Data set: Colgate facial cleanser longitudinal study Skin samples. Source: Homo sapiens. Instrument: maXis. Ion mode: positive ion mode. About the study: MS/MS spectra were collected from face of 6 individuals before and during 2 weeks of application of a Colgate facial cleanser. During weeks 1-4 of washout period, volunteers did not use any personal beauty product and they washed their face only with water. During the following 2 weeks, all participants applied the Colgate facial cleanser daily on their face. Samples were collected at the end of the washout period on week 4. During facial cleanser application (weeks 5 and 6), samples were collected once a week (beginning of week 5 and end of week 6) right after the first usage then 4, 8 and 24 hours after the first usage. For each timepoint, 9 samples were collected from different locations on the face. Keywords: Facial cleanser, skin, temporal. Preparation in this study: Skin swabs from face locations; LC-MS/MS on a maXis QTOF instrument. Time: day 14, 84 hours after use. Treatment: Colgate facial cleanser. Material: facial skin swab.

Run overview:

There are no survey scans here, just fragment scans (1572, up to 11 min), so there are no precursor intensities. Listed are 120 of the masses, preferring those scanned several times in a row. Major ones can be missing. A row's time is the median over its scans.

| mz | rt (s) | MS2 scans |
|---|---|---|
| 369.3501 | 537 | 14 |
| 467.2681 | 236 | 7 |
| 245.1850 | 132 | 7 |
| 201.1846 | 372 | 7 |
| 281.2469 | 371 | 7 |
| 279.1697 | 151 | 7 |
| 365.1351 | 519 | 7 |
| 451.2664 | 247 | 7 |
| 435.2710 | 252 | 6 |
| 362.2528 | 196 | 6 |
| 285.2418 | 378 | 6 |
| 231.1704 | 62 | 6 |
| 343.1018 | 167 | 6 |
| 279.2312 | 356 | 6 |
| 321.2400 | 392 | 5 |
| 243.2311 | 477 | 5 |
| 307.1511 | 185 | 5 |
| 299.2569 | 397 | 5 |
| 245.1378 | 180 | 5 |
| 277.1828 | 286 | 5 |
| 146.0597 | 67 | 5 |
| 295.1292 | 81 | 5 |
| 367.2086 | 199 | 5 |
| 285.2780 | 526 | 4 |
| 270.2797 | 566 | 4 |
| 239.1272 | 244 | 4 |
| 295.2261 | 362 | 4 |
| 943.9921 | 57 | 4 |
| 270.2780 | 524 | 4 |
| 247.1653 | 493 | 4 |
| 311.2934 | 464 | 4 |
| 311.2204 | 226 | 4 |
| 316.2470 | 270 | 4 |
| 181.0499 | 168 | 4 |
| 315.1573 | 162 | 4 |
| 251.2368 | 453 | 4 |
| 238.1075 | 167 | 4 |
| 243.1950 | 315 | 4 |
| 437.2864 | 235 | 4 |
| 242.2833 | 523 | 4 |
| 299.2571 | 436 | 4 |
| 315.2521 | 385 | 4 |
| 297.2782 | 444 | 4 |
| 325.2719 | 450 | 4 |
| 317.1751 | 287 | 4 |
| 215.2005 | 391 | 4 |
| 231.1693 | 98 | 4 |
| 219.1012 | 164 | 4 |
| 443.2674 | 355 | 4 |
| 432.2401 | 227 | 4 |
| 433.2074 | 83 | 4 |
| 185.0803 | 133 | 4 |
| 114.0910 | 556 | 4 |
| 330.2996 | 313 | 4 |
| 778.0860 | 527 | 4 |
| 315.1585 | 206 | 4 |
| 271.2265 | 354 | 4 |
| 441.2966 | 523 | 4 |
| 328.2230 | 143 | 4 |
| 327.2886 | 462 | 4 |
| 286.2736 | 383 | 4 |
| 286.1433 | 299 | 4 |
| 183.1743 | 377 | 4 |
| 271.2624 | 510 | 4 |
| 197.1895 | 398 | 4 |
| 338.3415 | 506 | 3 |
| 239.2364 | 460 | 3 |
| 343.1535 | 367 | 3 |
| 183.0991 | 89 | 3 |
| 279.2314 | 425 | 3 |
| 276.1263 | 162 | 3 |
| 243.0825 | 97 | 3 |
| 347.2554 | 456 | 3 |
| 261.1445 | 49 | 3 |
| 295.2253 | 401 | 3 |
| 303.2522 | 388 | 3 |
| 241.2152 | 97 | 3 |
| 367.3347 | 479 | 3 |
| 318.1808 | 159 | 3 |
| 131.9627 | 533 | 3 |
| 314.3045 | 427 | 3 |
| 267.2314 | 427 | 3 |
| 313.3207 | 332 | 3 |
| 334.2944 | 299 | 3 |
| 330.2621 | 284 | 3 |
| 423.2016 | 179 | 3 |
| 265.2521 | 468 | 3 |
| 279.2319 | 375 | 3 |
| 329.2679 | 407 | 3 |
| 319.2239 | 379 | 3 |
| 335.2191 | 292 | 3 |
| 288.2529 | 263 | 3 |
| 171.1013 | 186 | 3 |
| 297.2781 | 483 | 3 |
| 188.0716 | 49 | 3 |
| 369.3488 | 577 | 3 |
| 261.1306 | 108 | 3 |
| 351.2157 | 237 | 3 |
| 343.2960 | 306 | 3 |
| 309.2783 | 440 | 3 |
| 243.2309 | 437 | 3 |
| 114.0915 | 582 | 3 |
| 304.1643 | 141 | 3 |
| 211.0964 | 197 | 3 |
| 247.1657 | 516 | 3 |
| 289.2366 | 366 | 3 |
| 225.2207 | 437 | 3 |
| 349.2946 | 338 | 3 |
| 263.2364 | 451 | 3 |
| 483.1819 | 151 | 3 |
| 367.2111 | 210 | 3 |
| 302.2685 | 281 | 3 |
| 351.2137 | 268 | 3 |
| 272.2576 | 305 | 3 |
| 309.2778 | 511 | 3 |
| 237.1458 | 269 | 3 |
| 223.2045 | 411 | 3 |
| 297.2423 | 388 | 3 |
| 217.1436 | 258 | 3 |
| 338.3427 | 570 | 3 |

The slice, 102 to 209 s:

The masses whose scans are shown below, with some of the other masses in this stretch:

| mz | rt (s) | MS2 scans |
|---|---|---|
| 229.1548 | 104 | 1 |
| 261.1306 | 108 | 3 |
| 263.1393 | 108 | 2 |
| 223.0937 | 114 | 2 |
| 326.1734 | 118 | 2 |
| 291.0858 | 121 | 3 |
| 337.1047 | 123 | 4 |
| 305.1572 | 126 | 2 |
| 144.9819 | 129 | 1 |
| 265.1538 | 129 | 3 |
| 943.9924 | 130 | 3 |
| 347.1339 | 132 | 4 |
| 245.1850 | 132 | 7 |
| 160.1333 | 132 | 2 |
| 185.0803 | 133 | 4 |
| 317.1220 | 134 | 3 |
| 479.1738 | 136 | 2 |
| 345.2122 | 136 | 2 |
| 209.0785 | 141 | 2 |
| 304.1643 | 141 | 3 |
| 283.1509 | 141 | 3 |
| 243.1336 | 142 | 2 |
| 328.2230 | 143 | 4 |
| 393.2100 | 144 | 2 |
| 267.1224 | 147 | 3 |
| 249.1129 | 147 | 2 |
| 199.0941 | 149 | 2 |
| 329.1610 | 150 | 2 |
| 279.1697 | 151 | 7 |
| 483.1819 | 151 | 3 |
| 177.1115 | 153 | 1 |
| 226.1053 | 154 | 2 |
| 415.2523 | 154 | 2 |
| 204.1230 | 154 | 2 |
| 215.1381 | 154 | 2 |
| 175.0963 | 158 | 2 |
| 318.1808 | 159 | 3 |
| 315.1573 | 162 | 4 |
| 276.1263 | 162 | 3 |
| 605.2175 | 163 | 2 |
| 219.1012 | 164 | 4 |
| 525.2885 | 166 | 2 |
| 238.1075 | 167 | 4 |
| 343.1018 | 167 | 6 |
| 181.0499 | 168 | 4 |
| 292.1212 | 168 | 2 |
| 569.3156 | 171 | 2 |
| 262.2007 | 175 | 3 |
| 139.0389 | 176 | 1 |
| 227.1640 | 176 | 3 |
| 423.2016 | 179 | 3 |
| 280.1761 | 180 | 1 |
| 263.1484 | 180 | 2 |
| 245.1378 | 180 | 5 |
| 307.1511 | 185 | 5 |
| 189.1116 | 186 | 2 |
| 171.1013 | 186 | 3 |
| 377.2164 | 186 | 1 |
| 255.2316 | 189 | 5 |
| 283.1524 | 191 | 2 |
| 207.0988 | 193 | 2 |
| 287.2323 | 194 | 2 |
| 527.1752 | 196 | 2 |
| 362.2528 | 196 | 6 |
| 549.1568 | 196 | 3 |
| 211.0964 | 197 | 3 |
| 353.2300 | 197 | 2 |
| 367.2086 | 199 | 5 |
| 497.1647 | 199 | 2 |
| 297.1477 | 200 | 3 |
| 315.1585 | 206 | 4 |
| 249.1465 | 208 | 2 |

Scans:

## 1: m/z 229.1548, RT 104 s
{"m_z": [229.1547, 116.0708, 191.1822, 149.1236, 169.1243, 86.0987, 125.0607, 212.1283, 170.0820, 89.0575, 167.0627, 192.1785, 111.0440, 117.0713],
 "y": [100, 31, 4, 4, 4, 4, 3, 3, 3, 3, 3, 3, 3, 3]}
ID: Assigned ions: 212.1283 C11H18NO3+, 170.0820 C8H12NO3+, 125.0607 C7H9O2+, 116.0708 C5H10NO2+, 111.0440 C6H7O2+. C11H21N2O3+; most likely C11H20N2O3 as [M+H]+. No structure assigned.

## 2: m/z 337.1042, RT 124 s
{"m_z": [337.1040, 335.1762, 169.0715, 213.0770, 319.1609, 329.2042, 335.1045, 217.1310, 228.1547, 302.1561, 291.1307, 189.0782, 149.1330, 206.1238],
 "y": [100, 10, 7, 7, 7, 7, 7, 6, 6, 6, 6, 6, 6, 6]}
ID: Composition C18H18NaO5+; not identified further. Another ion of the same compound would help confirm this.

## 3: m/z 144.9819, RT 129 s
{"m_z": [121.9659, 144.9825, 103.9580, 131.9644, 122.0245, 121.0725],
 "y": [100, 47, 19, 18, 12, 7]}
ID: Tentative composition C5H2N2NaS+. This scan alone may not settle the call. Much of the strong signal is not assigned to this ion.

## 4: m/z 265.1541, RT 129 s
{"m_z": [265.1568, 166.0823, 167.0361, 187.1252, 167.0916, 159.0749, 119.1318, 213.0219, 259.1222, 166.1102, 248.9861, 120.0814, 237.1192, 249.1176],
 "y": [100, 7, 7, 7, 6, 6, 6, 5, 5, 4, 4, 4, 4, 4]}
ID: Tentative composition C14H21N2O3+. This scan alone may not settle the call.

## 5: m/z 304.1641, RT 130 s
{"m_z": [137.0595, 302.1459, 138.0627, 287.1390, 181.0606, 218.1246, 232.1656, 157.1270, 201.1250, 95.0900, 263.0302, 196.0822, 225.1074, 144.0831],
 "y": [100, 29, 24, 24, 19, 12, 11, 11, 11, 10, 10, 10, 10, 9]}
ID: Precursor loses NH3 to 287.1390. Tentative composition C16H22N3O3+. This scan alone may not settle the call.
Candidates for C16H21N3O3 [M+H]+, with the chance of each: Val-trp, CC(C)C(N)C(=O)NC(Cc1c[nH]c2ccccc12)C(=O)O (0.24) | something else (0.76)

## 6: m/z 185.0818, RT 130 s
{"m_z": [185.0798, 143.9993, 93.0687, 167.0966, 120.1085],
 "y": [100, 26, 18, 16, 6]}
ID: Tentative composition C9H13O4+. This scan alone may not settle the call.

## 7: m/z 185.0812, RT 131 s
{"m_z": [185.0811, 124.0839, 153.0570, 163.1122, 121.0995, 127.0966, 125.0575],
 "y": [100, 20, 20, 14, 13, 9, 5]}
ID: Composition C9H13O4+; not identified further. This scan alone may not settle the call.

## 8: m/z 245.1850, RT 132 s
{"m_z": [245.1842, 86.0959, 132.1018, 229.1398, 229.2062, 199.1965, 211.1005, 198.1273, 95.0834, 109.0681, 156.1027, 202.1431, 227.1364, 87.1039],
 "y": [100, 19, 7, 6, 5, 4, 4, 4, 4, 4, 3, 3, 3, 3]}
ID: C12H25N2O3+; most likely C12H24N2O3 as [M+H]+. No structure assigned.

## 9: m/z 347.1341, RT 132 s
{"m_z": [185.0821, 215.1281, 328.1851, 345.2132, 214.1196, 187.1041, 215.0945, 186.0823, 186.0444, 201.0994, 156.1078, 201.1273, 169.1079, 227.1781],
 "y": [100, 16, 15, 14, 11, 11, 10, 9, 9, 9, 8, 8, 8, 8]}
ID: Precursor loses C6H10O5 to 185.0821. C15H23O9+; most likely C15H22O9 as [M+H]+. No structure assigned. This scan alone may not settle the call.

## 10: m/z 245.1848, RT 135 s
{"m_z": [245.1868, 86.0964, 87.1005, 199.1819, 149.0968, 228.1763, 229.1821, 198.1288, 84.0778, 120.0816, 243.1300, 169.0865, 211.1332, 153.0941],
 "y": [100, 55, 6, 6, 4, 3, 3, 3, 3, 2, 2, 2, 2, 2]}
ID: Peaks explained: 199.1819 C11H23N2O+, 86.0964 C5H12N+. C12H25N2O3+; most likely C12H24N2O3 as [M+H]+. No structure assigned.
Candidates for C12H24N2O3 [M+H]+, with the chance of each: Leucylleucine, CC(C)CC(N)C(=O)NC(CC(C)C)C(=O)O (0.25) | H-Leu-Ile-OH, CCC(C)C(NC(=O)C(N)CC(C)C)C(=O)O (0.13) | H-Ile-Leu-OH, CCC(C)C(N)C(=O)NC(CC(C)C)C(=O)O (0.06) | 2-(2-aminohexanoylamino)-4-methylpentanoic acid, CCCCC(N)C(=O)NC(CC(C)C)C(=O)O (0.05) | something else (0.51)

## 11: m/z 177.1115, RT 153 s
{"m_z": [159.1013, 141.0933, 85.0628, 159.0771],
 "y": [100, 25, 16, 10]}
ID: C8H17O4+; most likely C8H16O4 as [M+H]+. No structure assigned.
Candidates for C8H16O4 [M+H]+, with the chance of each: 1,3-dihydroxypropan-2-yl 3-methylbutanoate, CC(C)CC(=O)OC(CO)CO (0.34) | 1,3-dihydroxypropan-2-yl 2-methylbutanoate, CCC(C)C(=O)OC(CO)CO (0.06) | 3-(3-methylbutyryl)-glycerol, CC(C)CC(=O)OCC(O)CO (0.06) | pentanoic acid 2,3-dihydroxy-propyl ester, CCCCC(=O)OCC(O)CO (0.06) | 2,3-dihydroxypropyl 2-methylbutanoate, CCC(C)C(=O)OCC(O)CO (0.04) | something else (0.44)

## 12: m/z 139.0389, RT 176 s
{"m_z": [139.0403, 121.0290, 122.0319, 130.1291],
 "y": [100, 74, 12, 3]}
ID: C7H7O3+; most likely C7H6O3 as [M+H]+. No structure assigned.
Candidates for C7H6O3 [M+H]+, with the chance of each: Salicylic acid, O=C(O)c1ccccc1O (0.37) | 3-(furan-2-yl)prop-2-enoic acid, O=C(O)C=Cc1ccco1 (0.03) | something else (0.60)

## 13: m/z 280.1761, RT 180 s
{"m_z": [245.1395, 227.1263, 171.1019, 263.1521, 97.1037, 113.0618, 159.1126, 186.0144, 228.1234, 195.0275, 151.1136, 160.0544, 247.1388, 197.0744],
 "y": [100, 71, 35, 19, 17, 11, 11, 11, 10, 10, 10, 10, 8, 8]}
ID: Precursor loses H2O + NH3 to 245.1395. Likely the lipid MG 9:1;O2 (C12H22O6, [M+NH4]+).

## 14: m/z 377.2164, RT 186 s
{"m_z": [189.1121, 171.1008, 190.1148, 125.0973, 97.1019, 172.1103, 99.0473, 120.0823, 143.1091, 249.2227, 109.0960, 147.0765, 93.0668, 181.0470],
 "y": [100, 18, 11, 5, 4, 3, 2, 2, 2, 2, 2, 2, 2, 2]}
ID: Composition C18H33O8+; not identified further.

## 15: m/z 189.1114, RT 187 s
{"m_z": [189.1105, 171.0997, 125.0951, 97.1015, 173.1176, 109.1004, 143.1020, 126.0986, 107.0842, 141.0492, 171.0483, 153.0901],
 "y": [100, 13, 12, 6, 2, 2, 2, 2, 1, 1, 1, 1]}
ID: Level 2: Azelaic acid | C9H16O4 | [M+H]+ | O=C(O)CCCCCCCC(=O)O

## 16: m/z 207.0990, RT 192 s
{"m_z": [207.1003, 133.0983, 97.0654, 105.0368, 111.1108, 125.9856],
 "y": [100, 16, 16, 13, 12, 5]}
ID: Precursor loses C2H2O3 to 133.0983. C10H16NaO3+; most likely C10H16O3 as [M+Na]+. No structure assigned.
Candidates for C10H16O3 [M+Na]+, with the chance of each: ethyl (2Z)-3-ethoxy-4-methylpenta-2,4-dienoate, C=C(C)C(=CC(=O)OCC)OCC (0.10) | something else (0.90)

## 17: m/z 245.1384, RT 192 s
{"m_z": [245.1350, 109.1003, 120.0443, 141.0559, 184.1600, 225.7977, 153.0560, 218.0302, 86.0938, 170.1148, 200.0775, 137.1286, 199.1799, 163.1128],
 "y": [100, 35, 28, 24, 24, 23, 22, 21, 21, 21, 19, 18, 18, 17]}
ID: This mass peaks at the same time as that of scan 13, and together they fit one molecule, C12H22O6, as [M+NH4]+ there and [M+H-H2O]+ here. Going by this scan only: No annotation.

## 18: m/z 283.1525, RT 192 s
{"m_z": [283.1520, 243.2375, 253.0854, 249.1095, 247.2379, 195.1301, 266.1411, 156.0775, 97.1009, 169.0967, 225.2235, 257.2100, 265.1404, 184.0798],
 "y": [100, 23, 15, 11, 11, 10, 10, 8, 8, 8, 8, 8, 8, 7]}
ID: Tentative composition C15H23O5+. This scan alone may not settle the call.

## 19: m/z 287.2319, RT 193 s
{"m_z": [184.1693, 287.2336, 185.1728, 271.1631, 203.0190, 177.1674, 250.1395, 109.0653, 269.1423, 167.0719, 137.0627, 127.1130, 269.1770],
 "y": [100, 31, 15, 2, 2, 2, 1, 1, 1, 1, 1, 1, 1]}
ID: Likely carboxymethyl-dimethyl-[3-(octanoylamino)propyl]azanium, CCCCCCCC(=O)NCCC[N+](C)(C)CC(=O)[O-] (C15H30N2O3, [M+H]+). This scan alone may not settle the call.
Candidates for C15H30N2O3 [M+H]+, with the chance of each: carboxymethyl-dimethyl-[3-(octanoylamino)propyl]azanium, CCCCCCCC(=O)NCCC[N+](C)(C)CC(=O)[O-] (0.72) | something else (0.28)

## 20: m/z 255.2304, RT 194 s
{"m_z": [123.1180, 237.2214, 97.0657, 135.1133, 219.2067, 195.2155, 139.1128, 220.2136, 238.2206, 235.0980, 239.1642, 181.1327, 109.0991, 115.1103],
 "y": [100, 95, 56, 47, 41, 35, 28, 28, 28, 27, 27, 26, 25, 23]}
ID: Precursor loses H2O to 237.2214. C16H31O2+; most likely C16H30O2 as [M+H]+. No structure assigned.

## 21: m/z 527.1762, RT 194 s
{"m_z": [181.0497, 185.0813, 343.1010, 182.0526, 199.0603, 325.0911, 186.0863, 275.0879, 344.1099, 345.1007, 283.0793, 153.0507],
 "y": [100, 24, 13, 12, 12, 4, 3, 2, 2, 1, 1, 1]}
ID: [M+H]+ of C24H30O13; a weak lead is COc1cc(C(=O)OCC2OC(Oc3cc(OC)c(OC)c(OC)c3)C(O)C(O)C2O)cc(OC)c1O or something close to it.
Candidates for C24H30O13 [M+H]+, with the chance of each: COc1cc(C(=O)OCC2OC(Oc3cc(OC)c(OC)c(OC)c3)C(O)C(O)C2O)cc(OC)c1O (0.12) | COc1cc(OC)c(OC2OC(COC(=O)c3cc(OC)c(O)c(OC)c3)C(O)C(O)C2O)c(OC)c1 (in silico) (0.04) | something else (0.84)

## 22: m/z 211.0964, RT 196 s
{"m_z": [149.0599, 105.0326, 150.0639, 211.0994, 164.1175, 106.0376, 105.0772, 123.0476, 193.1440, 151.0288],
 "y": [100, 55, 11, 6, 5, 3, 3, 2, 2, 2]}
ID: Likely 2-(2-Hydroxyethoxy)ethyl benzoate, O=C(OCCOCCO)c1ccccc1 (C11H14O4, [M+H]+).
Candidates for C11H14O4 [M+H]+, with the chance of each: 2-(2-Hydroxyethoxy)ethyl benzoate, O=C(OCCOCCO)c1ccccc1 (0.76) | something else (0.24)

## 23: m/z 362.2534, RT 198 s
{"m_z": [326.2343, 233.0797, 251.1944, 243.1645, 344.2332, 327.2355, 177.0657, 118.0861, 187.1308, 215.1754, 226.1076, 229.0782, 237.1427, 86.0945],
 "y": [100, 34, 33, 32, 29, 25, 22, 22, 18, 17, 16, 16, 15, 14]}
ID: Precursor loses 2 H2O to 326.2343. Tentative composition C18H36NO6+. This scan alone may not settle the call. Much of the strong signal is not assigned to this ion.

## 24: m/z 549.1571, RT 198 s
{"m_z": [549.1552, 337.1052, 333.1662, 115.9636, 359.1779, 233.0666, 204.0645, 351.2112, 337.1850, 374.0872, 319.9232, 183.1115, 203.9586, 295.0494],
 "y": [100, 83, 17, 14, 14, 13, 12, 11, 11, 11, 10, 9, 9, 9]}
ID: Elutes with scan 21, and together they fit one molecule, C24H30O13, as [M+H]+ there and [M+Na]+ here. So this ion is probably C24H30NaO13+.

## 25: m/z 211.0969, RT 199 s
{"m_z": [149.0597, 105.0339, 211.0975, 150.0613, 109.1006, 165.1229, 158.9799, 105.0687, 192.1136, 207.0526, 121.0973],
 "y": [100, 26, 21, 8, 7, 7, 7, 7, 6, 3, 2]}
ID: Likely 2-(2-Hydroxyethoxy)ethyl benzoate, O=C(OCCOCCO)c1ccccc1 (C11H14O4, [M+H]+).
Candidates for C11H14O4 [M+H]+, with the chance of each: 2-(2-Hydroxyethoxy)ethyl benzoate, O=C(OCCOCCO)c1ccccc1 (0.73) | something else (0.27)

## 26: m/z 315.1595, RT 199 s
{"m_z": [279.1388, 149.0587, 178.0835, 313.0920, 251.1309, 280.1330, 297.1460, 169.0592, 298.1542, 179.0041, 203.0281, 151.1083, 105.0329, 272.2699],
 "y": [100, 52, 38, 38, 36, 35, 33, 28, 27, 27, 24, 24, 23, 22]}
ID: Precursor loses 2 H2O to 279.1388. Tentative composition C19H23O4+. Much of the strong signal is not assigned to this ion.

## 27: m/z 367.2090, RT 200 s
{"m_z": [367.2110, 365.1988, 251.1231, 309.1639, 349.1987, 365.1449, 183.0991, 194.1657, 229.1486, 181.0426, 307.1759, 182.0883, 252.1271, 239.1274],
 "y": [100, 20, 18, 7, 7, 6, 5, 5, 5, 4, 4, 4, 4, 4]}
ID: Precursor loses H2O to 349.1987. Tentative composition C18H32NaO6+. This scan alone may not settle the call.

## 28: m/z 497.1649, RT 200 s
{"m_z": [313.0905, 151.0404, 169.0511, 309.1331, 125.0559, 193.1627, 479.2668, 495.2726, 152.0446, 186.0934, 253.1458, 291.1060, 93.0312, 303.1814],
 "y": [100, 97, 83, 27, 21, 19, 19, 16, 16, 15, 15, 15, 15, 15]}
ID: Tentative composition C23H29O12+. This scan alone may not settle the call.

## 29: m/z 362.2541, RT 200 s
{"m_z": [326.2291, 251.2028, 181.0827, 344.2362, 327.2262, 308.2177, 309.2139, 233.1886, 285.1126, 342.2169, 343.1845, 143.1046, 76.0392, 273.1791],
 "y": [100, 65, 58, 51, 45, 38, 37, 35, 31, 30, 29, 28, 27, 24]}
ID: Composition C18H36NO6+; not identified further. This scan alone may not settle the call. Much of the strong signal is not assigned to this ion.

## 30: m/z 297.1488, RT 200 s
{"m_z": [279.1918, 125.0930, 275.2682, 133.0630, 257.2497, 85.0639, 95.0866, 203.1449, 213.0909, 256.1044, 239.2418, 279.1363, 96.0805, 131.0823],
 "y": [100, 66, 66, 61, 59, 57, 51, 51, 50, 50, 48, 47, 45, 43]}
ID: Composition C19H21O3+; not identified further. This scan alone may not settle the call. Much of the strong signal is not assigned to this ion.

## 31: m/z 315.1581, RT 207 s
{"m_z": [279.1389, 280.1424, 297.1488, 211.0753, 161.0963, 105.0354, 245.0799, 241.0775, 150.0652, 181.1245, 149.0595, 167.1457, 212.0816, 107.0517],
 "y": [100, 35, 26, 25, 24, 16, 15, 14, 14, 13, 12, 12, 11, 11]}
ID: Composition C19H23O4+; not identified further.

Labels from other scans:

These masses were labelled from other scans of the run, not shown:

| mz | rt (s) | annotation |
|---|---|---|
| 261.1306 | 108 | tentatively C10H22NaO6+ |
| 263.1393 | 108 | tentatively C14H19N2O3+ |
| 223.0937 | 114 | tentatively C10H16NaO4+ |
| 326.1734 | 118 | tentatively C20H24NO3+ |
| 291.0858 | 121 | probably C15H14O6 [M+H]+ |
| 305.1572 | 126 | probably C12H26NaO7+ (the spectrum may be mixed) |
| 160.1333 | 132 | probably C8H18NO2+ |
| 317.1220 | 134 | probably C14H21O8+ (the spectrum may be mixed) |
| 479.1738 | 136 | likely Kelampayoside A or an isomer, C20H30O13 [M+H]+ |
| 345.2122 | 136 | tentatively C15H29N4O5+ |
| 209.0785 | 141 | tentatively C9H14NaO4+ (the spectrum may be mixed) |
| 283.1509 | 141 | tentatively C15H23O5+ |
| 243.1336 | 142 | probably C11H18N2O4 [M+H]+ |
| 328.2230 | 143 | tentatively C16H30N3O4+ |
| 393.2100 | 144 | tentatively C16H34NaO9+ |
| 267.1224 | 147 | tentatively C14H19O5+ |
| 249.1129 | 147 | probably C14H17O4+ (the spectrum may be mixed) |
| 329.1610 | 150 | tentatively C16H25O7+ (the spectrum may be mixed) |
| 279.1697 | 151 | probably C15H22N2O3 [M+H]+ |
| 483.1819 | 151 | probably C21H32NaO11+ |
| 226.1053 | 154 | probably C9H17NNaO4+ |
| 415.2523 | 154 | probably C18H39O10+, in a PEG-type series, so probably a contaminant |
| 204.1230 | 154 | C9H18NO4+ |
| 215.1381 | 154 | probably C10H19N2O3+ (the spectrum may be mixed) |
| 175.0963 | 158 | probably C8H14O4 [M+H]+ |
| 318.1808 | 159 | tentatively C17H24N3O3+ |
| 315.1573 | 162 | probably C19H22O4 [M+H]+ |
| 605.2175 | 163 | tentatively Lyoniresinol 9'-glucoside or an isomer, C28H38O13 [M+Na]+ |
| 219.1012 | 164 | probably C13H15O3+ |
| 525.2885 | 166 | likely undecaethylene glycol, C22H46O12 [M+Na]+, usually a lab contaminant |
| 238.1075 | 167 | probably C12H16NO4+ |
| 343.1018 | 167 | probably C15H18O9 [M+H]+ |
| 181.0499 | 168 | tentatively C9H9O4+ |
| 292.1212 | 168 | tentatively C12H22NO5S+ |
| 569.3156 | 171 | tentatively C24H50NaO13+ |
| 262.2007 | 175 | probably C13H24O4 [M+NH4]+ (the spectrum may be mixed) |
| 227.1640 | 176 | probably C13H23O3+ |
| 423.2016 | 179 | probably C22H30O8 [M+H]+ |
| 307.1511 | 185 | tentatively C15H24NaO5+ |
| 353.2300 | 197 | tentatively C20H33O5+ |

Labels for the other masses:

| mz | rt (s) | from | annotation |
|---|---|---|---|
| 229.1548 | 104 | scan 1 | probably C11H20N2O3 [M+H]+ |
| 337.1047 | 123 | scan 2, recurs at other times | probably C18H18NaO5+ (perhaps background, or a peak's tail) |
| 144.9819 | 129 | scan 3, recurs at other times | tentatively C5H2N2NaS+ (the spectrum may be mixed) (perhaps background, or a peak's tail) |
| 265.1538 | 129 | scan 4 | tentatively C14H21N2O3+ |
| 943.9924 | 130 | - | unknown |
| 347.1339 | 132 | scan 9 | probably C15H22O9 [M+H]+ |
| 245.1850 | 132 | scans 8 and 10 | probably C12H24N2O3 [M+H]+ |
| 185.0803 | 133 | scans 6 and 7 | tentatively C9H13O4+ |
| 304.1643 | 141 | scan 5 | tentatively C16H22N3O3+ |
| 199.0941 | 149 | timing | probably [M+Na]+ of the molecule that gives 177.1115 (C8H16O4) |
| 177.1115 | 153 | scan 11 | probably C8H16O4 [M+H]+ |
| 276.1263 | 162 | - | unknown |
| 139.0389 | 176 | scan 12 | probably C7H6O3 [M+H]+ |
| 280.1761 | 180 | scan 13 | likely MG 9:1;O2, C12H22O6 [M+NH4]+ |
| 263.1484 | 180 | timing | probably [M+H]+ of the molecule that gives 280.1761 (likely MG 9:1;O2) |
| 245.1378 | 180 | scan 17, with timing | probably [M+H-H2O]+ of the molecule that gives 280.1761 (likely MG 9:1;O2) |
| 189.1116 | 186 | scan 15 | putatively Azelaic acid, C9H16O4 [M+H]+ |
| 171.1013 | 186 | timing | probably [M+H-H2O]+ of the molecule that gives 189.1116 (putatively Azelaic acid) |
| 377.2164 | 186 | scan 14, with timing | probably [2M+H]+ of the molecule that gives 189.1116 (putatively Azelaic acid) |
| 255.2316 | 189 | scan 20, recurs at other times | probably C16H30O2 [M+H]+ (perhaps background, or a peak's tail) |
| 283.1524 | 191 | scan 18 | tentatively C15H23O5+ |
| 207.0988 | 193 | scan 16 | probably C10H16O3 [M+Na]+ |
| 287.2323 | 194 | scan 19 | likely carboxymethyl-dimethyl-[3-(octanoylamino)propyl]azanium, C15H30N2O3 [M+H]+, usually a lab contaminant |
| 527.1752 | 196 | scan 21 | tentatively COc1cc(C(=O)OCC2OC(Oc3cc(OC)c(OC)c(OC)c3)C(O)C(O)C2O)cc(OC)c1O or an isomer, C24H30O13 [M+H]+ |
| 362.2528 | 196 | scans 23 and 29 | tentatively C18H36NO6+ (the spectrum may be mixed) |
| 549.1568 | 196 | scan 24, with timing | probably [M+Na]+ of the molecule that gives 527.1752 (C24H30O13) |
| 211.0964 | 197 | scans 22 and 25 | likely 2-(2-Hydroxyethoxy)ethyl benzoate, C11H14O4 [M+H]+, usually a lab contaminant |
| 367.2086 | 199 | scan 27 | tentatively C18H32NaO6+ |
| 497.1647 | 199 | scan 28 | tentatively C23H29O12+ |
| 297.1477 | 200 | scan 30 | probably C19H21O3+ (the spectrum may be mixed) |
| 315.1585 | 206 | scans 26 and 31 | tentatively C19H23O4+ (the spectrum may be mixed) |
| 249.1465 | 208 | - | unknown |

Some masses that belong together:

- At 153 s, 2 masses probably come from one molecule, C8H16O4: 177.1115 [M+H]+ and 199.0941 [M+Na]+.
- At 180 s, 3 masses probably come from one molecule, likely MG 9:1;O2 (C12H22O6): 280.1761 [M+NH4]+, 263.1484 [M+H]+ and 245.1378 [M+H-H2O]+.
- At 186 s, 3 masses probably come from one molecule, putatively Azelaic acid (C9H16O4): 189.1116 [M+H]+, 171.1013 [M+H-H2O]+ and 377.2164 [2M+H]+.
- At 196 s, 2 masses probably come from one molecule, tentatively COc1cc(C(=O)OCC2OC(Oc3cc(OC)c(OC)c(OC)c3)C(O)C(O)C2O)cc(OC)c1O or an isomer (C24H30O13): 527.1752 [M+H]+ and 549.1568 [M+Na]+.